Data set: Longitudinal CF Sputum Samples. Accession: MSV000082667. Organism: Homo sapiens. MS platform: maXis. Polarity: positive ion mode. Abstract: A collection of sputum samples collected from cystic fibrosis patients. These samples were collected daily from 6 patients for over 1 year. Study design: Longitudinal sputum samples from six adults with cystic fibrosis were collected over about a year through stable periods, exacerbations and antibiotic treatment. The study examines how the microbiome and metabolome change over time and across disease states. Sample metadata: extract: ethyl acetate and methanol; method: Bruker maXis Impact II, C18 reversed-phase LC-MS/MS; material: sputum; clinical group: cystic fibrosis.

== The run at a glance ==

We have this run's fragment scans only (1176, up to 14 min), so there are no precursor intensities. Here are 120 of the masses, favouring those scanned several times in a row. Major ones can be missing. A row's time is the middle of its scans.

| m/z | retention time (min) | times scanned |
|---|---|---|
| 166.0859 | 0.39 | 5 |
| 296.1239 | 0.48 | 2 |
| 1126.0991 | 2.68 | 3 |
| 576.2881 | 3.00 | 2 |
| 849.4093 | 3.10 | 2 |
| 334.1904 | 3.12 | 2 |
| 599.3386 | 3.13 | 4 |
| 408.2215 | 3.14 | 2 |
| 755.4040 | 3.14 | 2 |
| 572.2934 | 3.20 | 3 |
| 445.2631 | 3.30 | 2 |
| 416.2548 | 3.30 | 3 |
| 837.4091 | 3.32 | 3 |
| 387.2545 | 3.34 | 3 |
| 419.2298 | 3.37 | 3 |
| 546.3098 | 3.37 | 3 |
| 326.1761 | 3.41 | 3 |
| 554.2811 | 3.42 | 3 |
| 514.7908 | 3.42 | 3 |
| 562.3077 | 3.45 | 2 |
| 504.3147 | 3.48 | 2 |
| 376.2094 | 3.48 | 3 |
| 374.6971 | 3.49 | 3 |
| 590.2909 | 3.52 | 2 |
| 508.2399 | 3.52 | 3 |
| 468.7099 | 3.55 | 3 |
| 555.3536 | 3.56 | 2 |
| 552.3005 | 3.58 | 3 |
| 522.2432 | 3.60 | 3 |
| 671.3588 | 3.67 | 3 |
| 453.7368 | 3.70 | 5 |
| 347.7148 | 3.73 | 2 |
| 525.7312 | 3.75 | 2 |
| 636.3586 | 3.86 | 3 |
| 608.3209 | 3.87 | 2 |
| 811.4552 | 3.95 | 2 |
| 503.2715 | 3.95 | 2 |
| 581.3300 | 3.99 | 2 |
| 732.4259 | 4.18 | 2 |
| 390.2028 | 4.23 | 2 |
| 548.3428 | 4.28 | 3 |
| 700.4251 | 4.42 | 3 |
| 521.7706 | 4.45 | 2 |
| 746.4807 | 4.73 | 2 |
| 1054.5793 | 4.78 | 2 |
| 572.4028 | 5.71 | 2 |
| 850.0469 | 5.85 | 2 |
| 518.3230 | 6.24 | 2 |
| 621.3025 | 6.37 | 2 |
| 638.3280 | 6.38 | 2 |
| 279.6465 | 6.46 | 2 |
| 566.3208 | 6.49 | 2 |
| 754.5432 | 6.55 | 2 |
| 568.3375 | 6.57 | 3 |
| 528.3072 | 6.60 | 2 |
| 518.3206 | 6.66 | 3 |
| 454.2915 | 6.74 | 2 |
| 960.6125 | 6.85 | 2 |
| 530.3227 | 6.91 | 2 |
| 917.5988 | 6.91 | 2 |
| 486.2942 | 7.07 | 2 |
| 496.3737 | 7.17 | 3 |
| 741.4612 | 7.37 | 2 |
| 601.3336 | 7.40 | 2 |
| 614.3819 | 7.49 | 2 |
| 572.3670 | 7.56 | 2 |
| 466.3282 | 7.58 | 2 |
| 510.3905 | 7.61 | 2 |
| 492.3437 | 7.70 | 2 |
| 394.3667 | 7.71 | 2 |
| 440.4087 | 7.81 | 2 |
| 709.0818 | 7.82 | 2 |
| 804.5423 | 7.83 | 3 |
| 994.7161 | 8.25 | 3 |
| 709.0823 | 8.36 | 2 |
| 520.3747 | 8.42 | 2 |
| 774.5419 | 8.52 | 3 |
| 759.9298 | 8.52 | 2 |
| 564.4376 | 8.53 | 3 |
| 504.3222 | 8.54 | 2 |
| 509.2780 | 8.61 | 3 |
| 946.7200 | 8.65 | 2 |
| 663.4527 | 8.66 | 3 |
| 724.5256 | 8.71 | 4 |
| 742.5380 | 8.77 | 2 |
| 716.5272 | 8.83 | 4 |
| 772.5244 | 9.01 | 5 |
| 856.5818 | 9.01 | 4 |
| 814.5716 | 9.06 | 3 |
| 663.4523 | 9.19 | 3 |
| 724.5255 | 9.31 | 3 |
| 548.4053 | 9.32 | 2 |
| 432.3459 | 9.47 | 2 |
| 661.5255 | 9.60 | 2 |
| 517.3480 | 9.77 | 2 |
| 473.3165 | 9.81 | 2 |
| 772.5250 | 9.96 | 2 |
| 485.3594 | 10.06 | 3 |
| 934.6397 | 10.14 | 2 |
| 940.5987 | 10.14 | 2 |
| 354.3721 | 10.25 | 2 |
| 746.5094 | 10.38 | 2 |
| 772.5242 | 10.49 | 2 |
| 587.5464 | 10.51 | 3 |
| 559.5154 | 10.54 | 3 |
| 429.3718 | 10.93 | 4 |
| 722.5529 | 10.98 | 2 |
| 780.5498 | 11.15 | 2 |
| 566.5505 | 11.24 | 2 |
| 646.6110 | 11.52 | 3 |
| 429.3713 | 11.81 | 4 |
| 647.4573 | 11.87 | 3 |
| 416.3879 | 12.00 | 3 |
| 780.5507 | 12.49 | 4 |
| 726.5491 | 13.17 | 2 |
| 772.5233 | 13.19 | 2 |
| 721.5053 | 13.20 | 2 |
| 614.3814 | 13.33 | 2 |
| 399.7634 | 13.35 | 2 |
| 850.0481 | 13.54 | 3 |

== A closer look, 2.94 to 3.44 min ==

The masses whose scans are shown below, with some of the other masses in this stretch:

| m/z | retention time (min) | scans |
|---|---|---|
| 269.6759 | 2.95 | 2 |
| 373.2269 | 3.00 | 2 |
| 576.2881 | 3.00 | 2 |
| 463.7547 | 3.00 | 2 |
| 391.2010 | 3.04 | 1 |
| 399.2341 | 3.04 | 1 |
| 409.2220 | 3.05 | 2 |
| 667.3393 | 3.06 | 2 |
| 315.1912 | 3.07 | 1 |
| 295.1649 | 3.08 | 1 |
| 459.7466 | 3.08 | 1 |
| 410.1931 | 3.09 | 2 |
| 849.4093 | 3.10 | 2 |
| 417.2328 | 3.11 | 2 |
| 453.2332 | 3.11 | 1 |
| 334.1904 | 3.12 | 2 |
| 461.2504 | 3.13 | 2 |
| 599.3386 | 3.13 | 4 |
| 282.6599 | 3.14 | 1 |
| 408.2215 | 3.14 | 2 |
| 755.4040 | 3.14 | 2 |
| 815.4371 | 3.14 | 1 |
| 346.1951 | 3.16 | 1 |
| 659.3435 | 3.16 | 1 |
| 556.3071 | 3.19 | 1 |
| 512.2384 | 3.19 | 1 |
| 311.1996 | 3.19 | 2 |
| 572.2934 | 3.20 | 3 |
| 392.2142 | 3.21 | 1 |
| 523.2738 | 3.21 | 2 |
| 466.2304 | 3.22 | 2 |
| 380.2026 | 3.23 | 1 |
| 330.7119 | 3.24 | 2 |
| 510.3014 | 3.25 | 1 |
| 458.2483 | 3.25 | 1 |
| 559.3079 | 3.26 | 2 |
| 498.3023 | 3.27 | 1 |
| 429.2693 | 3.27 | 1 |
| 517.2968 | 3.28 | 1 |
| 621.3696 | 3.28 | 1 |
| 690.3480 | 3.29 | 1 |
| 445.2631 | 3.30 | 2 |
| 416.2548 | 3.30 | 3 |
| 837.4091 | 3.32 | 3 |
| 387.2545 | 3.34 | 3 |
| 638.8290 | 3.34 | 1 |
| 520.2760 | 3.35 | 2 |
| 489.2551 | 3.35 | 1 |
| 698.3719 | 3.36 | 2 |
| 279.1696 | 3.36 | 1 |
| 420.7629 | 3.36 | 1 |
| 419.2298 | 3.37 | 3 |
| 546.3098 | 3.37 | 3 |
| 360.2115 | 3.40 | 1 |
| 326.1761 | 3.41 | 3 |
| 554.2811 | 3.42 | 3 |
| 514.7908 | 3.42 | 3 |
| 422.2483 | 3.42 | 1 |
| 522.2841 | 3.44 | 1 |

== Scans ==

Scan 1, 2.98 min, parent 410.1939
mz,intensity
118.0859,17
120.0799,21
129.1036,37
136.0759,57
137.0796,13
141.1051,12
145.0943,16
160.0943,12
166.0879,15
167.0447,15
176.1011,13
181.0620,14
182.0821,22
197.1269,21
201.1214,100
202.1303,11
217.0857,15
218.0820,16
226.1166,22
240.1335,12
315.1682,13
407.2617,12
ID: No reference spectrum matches. No formula scored well. Small ions: 136.0759 C8H10NO+, 120.0799 C8H10N+, 118.0859 C5H12NO2+.

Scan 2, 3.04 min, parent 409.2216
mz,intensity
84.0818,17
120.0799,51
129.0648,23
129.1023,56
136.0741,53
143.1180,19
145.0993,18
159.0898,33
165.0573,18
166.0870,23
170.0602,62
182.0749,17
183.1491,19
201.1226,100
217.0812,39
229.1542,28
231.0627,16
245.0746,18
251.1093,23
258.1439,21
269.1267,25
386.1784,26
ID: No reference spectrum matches. No formula scored well. Small ions: 143.1180 C7H15N2O+, 129.1023 C6H13N2O+, 120.0799 C8H10N+.

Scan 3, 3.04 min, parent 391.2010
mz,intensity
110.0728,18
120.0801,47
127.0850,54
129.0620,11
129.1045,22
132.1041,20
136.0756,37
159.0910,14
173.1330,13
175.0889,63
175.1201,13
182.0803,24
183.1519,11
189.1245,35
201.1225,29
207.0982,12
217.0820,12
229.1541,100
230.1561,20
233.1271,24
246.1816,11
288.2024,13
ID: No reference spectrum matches. No formula scored well. Small ions: 159.0910 C10H11N2+, 136.0756 C8H10NO+, 120.0801 C8H10N+.

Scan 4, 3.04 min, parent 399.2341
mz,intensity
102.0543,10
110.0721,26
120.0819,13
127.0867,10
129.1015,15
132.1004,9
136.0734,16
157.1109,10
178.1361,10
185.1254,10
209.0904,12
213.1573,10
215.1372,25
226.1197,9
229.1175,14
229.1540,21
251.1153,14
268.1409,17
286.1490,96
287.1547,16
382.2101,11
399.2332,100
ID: C17H31N6O5+; most likely C17H30N6O5 as [M+H]+. No structure assigned. This scan alone may not settle the call. Confidence 0.72.
Fragment ions:
  102.0543 C4H8NO2+
  127.0867 C6H11N2O+
  129.1015 C6H13N2O+
  209.0904 C8H11N5O2+•
  229.1175 C10H17N2O4+
  229.1540 C11H21N2O3+
  268.1409 C13H20N2O4+•
  399.2332 C17H31N6O5+ (precursor)

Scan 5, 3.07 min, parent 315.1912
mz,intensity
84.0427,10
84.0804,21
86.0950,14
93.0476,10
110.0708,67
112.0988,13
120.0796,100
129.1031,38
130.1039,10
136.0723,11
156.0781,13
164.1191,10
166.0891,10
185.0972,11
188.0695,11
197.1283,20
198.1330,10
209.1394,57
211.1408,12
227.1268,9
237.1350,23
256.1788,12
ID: Ion formula probably C15H27N2O5+. This scan alone may not settle the call.

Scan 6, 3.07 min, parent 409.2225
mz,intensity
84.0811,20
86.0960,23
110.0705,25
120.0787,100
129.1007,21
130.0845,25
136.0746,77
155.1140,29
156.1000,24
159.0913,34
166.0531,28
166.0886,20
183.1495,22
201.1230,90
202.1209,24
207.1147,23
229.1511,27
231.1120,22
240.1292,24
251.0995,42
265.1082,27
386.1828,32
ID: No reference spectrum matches. No formula scored well. Small ions: 159.0913 C10H11N2+, 110.0705 C5H8N3+, 86.0960 C5H12N+, 84.0811 C5H10N+.

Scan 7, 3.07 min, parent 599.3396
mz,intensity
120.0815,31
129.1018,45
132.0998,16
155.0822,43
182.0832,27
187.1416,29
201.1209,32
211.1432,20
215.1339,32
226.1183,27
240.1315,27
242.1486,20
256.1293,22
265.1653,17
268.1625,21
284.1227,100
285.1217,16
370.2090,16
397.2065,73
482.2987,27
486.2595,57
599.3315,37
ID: C27H47N6O9+; most likely C27H46N6O9 as [M+H]+. No structure assigned. This scan alone may not settle the call. Confidence 0.75.
Fragment ions:
  129.1018 C6H13N2O+
  182.0832 C12H10N2+•
  211.1432 C11H19N2O2+
  226.1183 C10H16N3O3+
  242.1486 C11H20N3O3+
  256.1293 C11H18N3O4+
  265.1653 C13H21N4O2+
  284.1227 C12H18N3O5+
  285.1217 C16H17N2O3+
  370.2090 C18H30N2O6+•
  397.2065 C18H29N4O6+
  486.2595 C26H36N3O6+
  599.3315 C27H47N6O9+ (precursor)

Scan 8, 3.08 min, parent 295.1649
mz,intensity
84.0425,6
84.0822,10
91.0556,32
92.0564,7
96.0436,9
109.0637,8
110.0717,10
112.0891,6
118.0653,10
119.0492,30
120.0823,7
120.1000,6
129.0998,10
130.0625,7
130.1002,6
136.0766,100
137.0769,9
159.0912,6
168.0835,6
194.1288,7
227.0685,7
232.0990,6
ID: C15H23N2O4+; most likely C15H22N2O4 as [M+H]+. No structure assigned.

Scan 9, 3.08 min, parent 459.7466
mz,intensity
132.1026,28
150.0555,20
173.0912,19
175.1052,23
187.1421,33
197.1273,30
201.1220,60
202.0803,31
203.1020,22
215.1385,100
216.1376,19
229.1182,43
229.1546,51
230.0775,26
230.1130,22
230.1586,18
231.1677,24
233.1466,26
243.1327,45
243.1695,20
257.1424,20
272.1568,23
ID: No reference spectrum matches. No formula scored well. Small ions: 173.0912 C7H13N2O3+.

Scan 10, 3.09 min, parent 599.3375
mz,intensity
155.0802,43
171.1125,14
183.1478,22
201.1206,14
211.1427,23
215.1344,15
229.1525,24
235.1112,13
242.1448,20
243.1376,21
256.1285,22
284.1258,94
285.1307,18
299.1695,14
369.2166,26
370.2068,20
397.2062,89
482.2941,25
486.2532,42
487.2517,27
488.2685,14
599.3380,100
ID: C27H47N6O9+; most likely C27H46N6O9 as [M+H]+. No structure assigned. Confidence 0.77.
Fragment ions:
  155.0802 C7H11N2O2+
  171.1125 C8H15N2O2+
  183.1478 C10H19N2O+
  211.1427 C11H19N2O2+
  235.1112 C17H15O+
  242.1448 C6H20N5O5+
  243.1376 C16H19O2+
  256.1285 C11H18N3O4+
  284.1258 C15H16N4O2+•
  397.2062 C18H29N4O6+
  486.2532 C21H36N5O8+
  487.2517 C22H37N3O9+•
  488.2685 C21H38N5O8+
  599.3380 C27H47N6O9+ (precursor)

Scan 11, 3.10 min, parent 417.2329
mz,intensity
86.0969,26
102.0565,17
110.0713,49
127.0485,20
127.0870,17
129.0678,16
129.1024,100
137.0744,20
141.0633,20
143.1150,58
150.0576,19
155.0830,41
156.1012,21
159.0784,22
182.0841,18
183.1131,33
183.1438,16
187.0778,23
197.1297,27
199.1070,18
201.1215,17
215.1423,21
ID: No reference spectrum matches. No formula scored well. Small ions: 156.1012 C8H14NO2+, 129.1024 C6H13N2O+, 110.0713 C5H8N3+.

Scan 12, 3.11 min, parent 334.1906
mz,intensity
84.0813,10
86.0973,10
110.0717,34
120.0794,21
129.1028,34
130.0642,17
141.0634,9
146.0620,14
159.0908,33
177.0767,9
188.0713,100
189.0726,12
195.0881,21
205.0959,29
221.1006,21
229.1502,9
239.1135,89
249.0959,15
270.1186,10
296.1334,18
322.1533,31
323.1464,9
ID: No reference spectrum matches. No formula scored well. Small ions: 159.0908 C10H11N2+, 130.0642 C9H8N+.

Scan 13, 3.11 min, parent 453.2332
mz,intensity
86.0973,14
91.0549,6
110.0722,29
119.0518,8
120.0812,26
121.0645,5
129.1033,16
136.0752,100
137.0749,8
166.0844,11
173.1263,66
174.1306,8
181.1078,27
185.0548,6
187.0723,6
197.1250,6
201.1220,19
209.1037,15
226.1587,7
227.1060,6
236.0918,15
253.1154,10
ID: [M+H]+ of C21H32N4O7; a weak lead is CC(C)CC(NC(=O)C(N)CO)C(=O)NC(Cc1ccc(O)cc1)C(=O)NC(C)C(=O)O or something close to it. Confidence 0.52. Class: Polypeptides.
Fragment ions:
  91.0549 C7H7+
  120.0812 C8H10N+
  121.0645 C8H9O+
  136.0752 C8H10NO+
  166.0844 C7H10N4O+•
  181.1078 C8H13N4O+
  185.0548 C7H9N2O4+
  201.1220 C9H17N2O3+
  226.1587 C16H20N+
  227.1060 C15H15O2+
  236.0918 C12H14NO4+
Structure candidates for C21H32N4O7 [M+H]+, most likely first:
  CC(C)CC(NC(=O)C(N)CO)C(=O)NC(Cc1ccc(O)cc1)C(=O)NC(C)C(=O)O 0.16
  CCC(C)C(NC(=O)C(N)CO)C(=O)NC(Cc1ccc(O)cc1)C(=O)NC(C)C(=O)O (in silico) 0.04
  none of these 0.80

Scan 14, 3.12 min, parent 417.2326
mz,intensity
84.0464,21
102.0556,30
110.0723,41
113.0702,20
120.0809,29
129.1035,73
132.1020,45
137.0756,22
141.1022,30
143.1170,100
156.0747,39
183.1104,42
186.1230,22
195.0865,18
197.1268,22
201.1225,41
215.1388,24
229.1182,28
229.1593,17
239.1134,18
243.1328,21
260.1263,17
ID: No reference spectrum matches. No formula scored well. Small ions: 141.1022 C7H13N2O+, 132.1020 C6H14NO2+, 120.0809 C8H10N+, 113.0702 C5H9N2O+.

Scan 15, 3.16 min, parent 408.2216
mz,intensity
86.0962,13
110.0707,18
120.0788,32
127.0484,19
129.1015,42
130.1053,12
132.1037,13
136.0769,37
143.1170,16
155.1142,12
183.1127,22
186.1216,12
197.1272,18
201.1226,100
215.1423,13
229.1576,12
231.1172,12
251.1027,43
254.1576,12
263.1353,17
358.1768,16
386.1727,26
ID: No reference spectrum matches. No formula scored well. Small ions: 129.1015 C6H13N2O+, 110.0707 C5H8N3+, 86.0962 C5H12N+.

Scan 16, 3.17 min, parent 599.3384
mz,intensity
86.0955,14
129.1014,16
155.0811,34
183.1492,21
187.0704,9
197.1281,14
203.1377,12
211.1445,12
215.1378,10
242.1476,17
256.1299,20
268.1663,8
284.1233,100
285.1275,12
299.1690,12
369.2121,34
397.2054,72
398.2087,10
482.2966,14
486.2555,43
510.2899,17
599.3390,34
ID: C27H47N6O9+; most likely C27H46N6O9 as [M+H]+. No structure assigned. Confidence 0.80.
Fragment ions:
  86.0955 C5H12N+
  129.1014 C6H13N2O+
  155.0811 C7H11N2O2+
  183.1492 C10H19N2O+
  187.0704 C7H11N2O4+
  197.1281 C10H17N2O2+
  203.1377 C9H19N2O3+
  215.1378 C10H19N2O3+
  242.1476 C9H18N6O2+•
  256.1299 C13H20O5+•
  284.1233 C12H18N3O5+
  299.1690 C12H27O8+
  482.2966 C23H40N5O6+
  486.2555 C21H36N5O8+
  510.2899 C24H40N5O7+
  599.3390 C27H47N6O9+ (precursor)

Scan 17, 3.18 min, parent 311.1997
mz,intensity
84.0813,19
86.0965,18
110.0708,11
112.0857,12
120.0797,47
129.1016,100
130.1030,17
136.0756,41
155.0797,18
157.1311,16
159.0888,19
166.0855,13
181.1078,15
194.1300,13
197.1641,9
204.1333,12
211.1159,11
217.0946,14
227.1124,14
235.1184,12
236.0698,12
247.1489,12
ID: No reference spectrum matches. No formula scored well. Small ions: 110.0708 C5H8N3+, 86.0965 C5H12N+.

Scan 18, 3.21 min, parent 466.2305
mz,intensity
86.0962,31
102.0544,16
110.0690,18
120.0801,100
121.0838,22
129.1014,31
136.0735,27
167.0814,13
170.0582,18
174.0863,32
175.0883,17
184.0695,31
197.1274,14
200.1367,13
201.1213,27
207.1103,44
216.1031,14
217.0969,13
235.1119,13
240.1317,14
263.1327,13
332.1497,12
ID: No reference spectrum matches. No formula scored well. Small ions: 174.0863 C6H12N3O3+, 167.0814 C8H11N2O2+, 120.0801 C8H10N+, 102.0544 C4H8NO2+, 86.0962 C5H12N+.

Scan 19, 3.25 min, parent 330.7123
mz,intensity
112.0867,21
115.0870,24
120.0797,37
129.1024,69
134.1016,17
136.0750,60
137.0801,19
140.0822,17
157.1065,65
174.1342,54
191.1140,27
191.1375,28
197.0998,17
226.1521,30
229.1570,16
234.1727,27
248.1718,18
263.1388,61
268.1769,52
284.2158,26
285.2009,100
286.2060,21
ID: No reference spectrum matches. No formula scored well. Small ions: 129.1024 C6H13N2O+, 112.0867 C5H10N3+.

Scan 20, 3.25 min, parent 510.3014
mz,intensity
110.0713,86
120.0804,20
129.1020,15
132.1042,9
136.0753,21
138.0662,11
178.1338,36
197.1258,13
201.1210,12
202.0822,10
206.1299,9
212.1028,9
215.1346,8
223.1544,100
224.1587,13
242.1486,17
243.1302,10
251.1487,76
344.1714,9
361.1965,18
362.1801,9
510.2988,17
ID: C23H40N7O6+; most likely C23H39N7O6 as [M+H]+. No structure assigned. Confidence 0.86.
Fragment ions:
  110.0713 C5H8N3+
  120.0804 C8H10N+
  129.1020 C6H13N2O+
  136.0753 C8H10NO+
  138.0662 C6H8N3O+
  178.1338 C10H16N3+
  197.1258 C8H15N5O+•
  212.1028 C9H14N3O3+
  223.1544 C11H19N4O+
  242.1486 C11H20N3O3+
  243.1302 C6H19N4O6+
  361.1965 C17H25N6O3+
  362.1801 C17H24N5O4+
  510.2988 C23H40N7O6+ (precursor)

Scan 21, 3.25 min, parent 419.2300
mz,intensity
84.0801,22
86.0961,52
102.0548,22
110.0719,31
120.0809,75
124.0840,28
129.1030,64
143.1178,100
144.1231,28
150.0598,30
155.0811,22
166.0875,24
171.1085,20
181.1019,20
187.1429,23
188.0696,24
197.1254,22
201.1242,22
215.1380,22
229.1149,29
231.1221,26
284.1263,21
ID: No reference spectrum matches. No formula scored well. Small ions: 155.0811 C7H11N2O2+, 143.1178 C7H15N2O+, 120.0809 C8H10N+, 102.0548 C4H8NO2+, 86.0961 C5H12N+, 84.0801 C5H10N+.

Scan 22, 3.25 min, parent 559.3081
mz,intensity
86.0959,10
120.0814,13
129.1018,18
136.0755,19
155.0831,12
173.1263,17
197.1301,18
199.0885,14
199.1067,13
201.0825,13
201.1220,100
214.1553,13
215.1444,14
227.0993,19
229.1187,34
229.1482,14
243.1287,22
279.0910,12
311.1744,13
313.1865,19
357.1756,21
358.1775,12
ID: Ion formula probably C24H43N6O9+. This scan alone may not settle the call. Confidence 0.70.
Fragment ions:
  86.0959 C5H12N+
  120.0814 C8H10N+
  129.1018 C6H13N2O+
  136.0755 C8H10NO+
  199.1067 C9H15N2O3+
  201.1220 C9H17N2O3+
  229.1187 C11H13N6+
  243.1287 C6H19N4O6+
  279.0910 C20H11N2+
  313.1865 C14H25N4O4+
  357.1756 C15H25N4O6+

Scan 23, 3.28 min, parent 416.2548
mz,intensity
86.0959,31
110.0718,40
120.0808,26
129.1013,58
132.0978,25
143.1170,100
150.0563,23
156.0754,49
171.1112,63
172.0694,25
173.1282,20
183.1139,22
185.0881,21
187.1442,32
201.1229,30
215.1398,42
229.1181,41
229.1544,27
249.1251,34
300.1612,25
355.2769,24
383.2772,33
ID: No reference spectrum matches. No formula scored well. Small ions: 173.1282 C8H17N2O2+, 120.0808 C8H10N+, 86.0959 C5H12N+.

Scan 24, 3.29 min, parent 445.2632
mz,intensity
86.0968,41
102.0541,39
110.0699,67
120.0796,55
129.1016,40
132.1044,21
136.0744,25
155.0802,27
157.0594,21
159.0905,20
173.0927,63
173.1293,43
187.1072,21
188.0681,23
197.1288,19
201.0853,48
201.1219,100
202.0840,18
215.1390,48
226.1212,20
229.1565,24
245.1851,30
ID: C20H37N4O7+; most likely C20H36N4O7 as [M+H]+. No structure assigned. This scan alone may not settle the call. Confidence 0.78.
Fragment ions:
  86.0968 C5H12N+
  102.0541 C4H8NO2+
  120.0796 C8H10N+
  129.1016 C6H13N2O+
  136.0744 C8H10NO+
  155.0802 C7H11N2O2+
  157.0594 C6H9N2O3+
  159.0905 C10H11N2+
  187.1072 C8H15N2O3+
  197.1288 C10H17N2O2+
  201.1219 C9H17N2O3+
  202.0840 C10H10N4O+•
  215.1390 C10H19N2O3+
  226.1212 C15H16NO+
  229.1565 C14H19N3+•
  245.1851 C12H25N2O3+

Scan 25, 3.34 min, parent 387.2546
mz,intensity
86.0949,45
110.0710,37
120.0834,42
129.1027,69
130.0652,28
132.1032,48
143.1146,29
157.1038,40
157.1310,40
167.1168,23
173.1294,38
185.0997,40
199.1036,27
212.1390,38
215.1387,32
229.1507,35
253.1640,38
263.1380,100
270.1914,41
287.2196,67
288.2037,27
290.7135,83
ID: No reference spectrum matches. No formula scored well. Small ions: 130.0652 C9H8N+, 110.0710 C5H8N3+.

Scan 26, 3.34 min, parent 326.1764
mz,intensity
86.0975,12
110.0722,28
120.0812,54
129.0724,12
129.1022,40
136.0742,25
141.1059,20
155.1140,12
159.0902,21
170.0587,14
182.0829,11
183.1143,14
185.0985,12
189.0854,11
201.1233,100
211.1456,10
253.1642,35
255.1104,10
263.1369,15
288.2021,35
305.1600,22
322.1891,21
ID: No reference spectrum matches. No formula scored well.

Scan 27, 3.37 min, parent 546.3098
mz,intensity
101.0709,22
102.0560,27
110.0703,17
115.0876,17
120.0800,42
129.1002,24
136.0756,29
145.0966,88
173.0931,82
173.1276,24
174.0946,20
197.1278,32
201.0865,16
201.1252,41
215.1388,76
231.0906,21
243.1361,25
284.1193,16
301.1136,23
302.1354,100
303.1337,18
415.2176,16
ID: Ion formula probably C24H44N5O9+. Confidence 0.65.
Fragment ions:
  101.0709 C4H9N2O+
  110.0703 C5H8N3+
  120.0800 C8H10N+
  136.0756 C8H10NO+
  145.0966 C6H13N2O2+
  173.1276 C8H17N2O2+
  197.1278 C10H17N2O2+
  201.0865 C8H13N2O4+
  201.1252 C12H15N3+•
  215.1388 C10H19N2O3+
  231.0906 C16H11N2+
  243.1361 C14H17N3O+•
  284.1193 C7H18N5O7+
  301.1136 C11H17N4O6+
  302.1354 C14H22O7+•
  415.2176 C18H31N4O7+

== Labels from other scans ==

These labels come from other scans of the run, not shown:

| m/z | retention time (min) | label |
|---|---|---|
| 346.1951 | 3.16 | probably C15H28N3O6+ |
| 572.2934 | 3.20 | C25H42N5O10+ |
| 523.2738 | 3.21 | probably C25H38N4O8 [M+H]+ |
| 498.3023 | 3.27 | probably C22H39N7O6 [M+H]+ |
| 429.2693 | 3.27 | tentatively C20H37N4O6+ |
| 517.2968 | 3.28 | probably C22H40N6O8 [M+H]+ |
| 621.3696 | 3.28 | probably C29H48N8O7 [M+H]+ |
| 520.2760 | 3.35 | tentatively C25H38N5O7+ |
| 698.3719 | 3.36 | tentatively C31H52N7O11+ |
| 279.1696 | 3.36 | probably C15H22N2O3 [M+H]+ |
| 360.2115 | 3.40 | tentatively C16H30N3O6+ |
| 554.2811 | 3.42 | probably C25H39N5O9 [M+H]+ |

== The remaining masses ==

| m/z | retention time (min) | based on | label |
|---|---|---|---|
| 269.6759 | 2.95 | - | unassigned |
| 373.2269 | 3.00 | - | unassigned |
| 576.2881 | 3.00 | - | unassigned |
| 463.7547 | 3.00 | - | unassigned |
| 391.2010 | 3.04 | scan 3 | unassigned |
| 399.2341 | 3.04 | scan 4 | probably C17H30N6O5 [M+H]+ |
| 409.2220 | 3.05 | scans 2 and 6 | unassigned |
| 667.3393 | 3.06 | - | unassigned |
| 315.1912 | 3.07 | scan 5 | tentatively C15H27N2O5+ |
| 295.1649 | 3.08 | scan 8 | probably C15H22N2O4 [M+H]+ |
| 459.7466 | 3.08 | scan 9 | unassigned |
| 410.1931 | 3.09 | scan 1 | unassigned |
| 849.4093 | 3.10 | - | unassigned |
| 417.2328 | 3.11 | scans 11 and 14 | unassigned |
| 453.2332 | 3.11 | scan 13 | tentatively CC(C)CC(NC(=O)C(N)CO)C(=O)NC(Cc1ccc(O)cc1)C(=O)NC(C)C(=O)O or an isomer, C21H32N4O7 [M+H]+ |
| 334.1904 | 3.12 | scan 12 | unassigned |
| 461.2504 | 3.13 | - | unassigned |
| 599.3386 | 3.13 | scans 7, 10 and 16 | probably C27H46N6O9 [M+H]+ |
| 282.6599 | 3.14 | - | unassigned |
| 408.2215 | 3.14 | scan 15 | unassigned |
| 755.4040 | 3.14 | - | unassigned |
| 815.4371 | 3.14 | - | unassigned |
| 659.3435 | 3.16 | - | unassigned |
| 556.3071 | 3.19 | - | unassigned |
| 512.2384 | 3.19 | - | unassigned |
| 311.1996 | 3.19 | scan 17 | unassigned |
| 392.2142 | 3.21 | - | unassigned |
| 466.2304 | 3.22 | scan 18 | unassigned |
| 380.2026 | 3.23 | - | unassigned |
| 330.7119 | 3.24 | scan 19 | unassigned |
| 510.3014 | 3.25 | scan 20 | probably C23H39N7O6 [M+H]+ |
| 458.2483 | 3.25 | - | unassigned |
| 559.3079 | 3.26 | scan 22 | tentatively C24H43N6O9+ |
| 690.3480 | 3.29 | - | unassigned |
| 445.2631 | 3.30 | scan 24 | probably C20H36N4O7 [M+H]+ |
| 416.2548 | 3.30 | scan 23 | unassigned |
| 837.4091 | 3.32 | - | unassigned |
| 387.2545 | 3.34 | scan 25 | unassigned |
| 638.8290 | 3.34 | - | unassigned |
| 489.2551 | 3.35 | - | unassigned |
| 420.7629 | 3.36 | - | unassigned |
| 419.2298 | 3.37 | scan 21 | unassigned |
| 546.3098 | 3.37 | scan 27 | tentatively C24H44N5O9+ |
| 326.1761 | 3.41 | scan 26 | unassigned |
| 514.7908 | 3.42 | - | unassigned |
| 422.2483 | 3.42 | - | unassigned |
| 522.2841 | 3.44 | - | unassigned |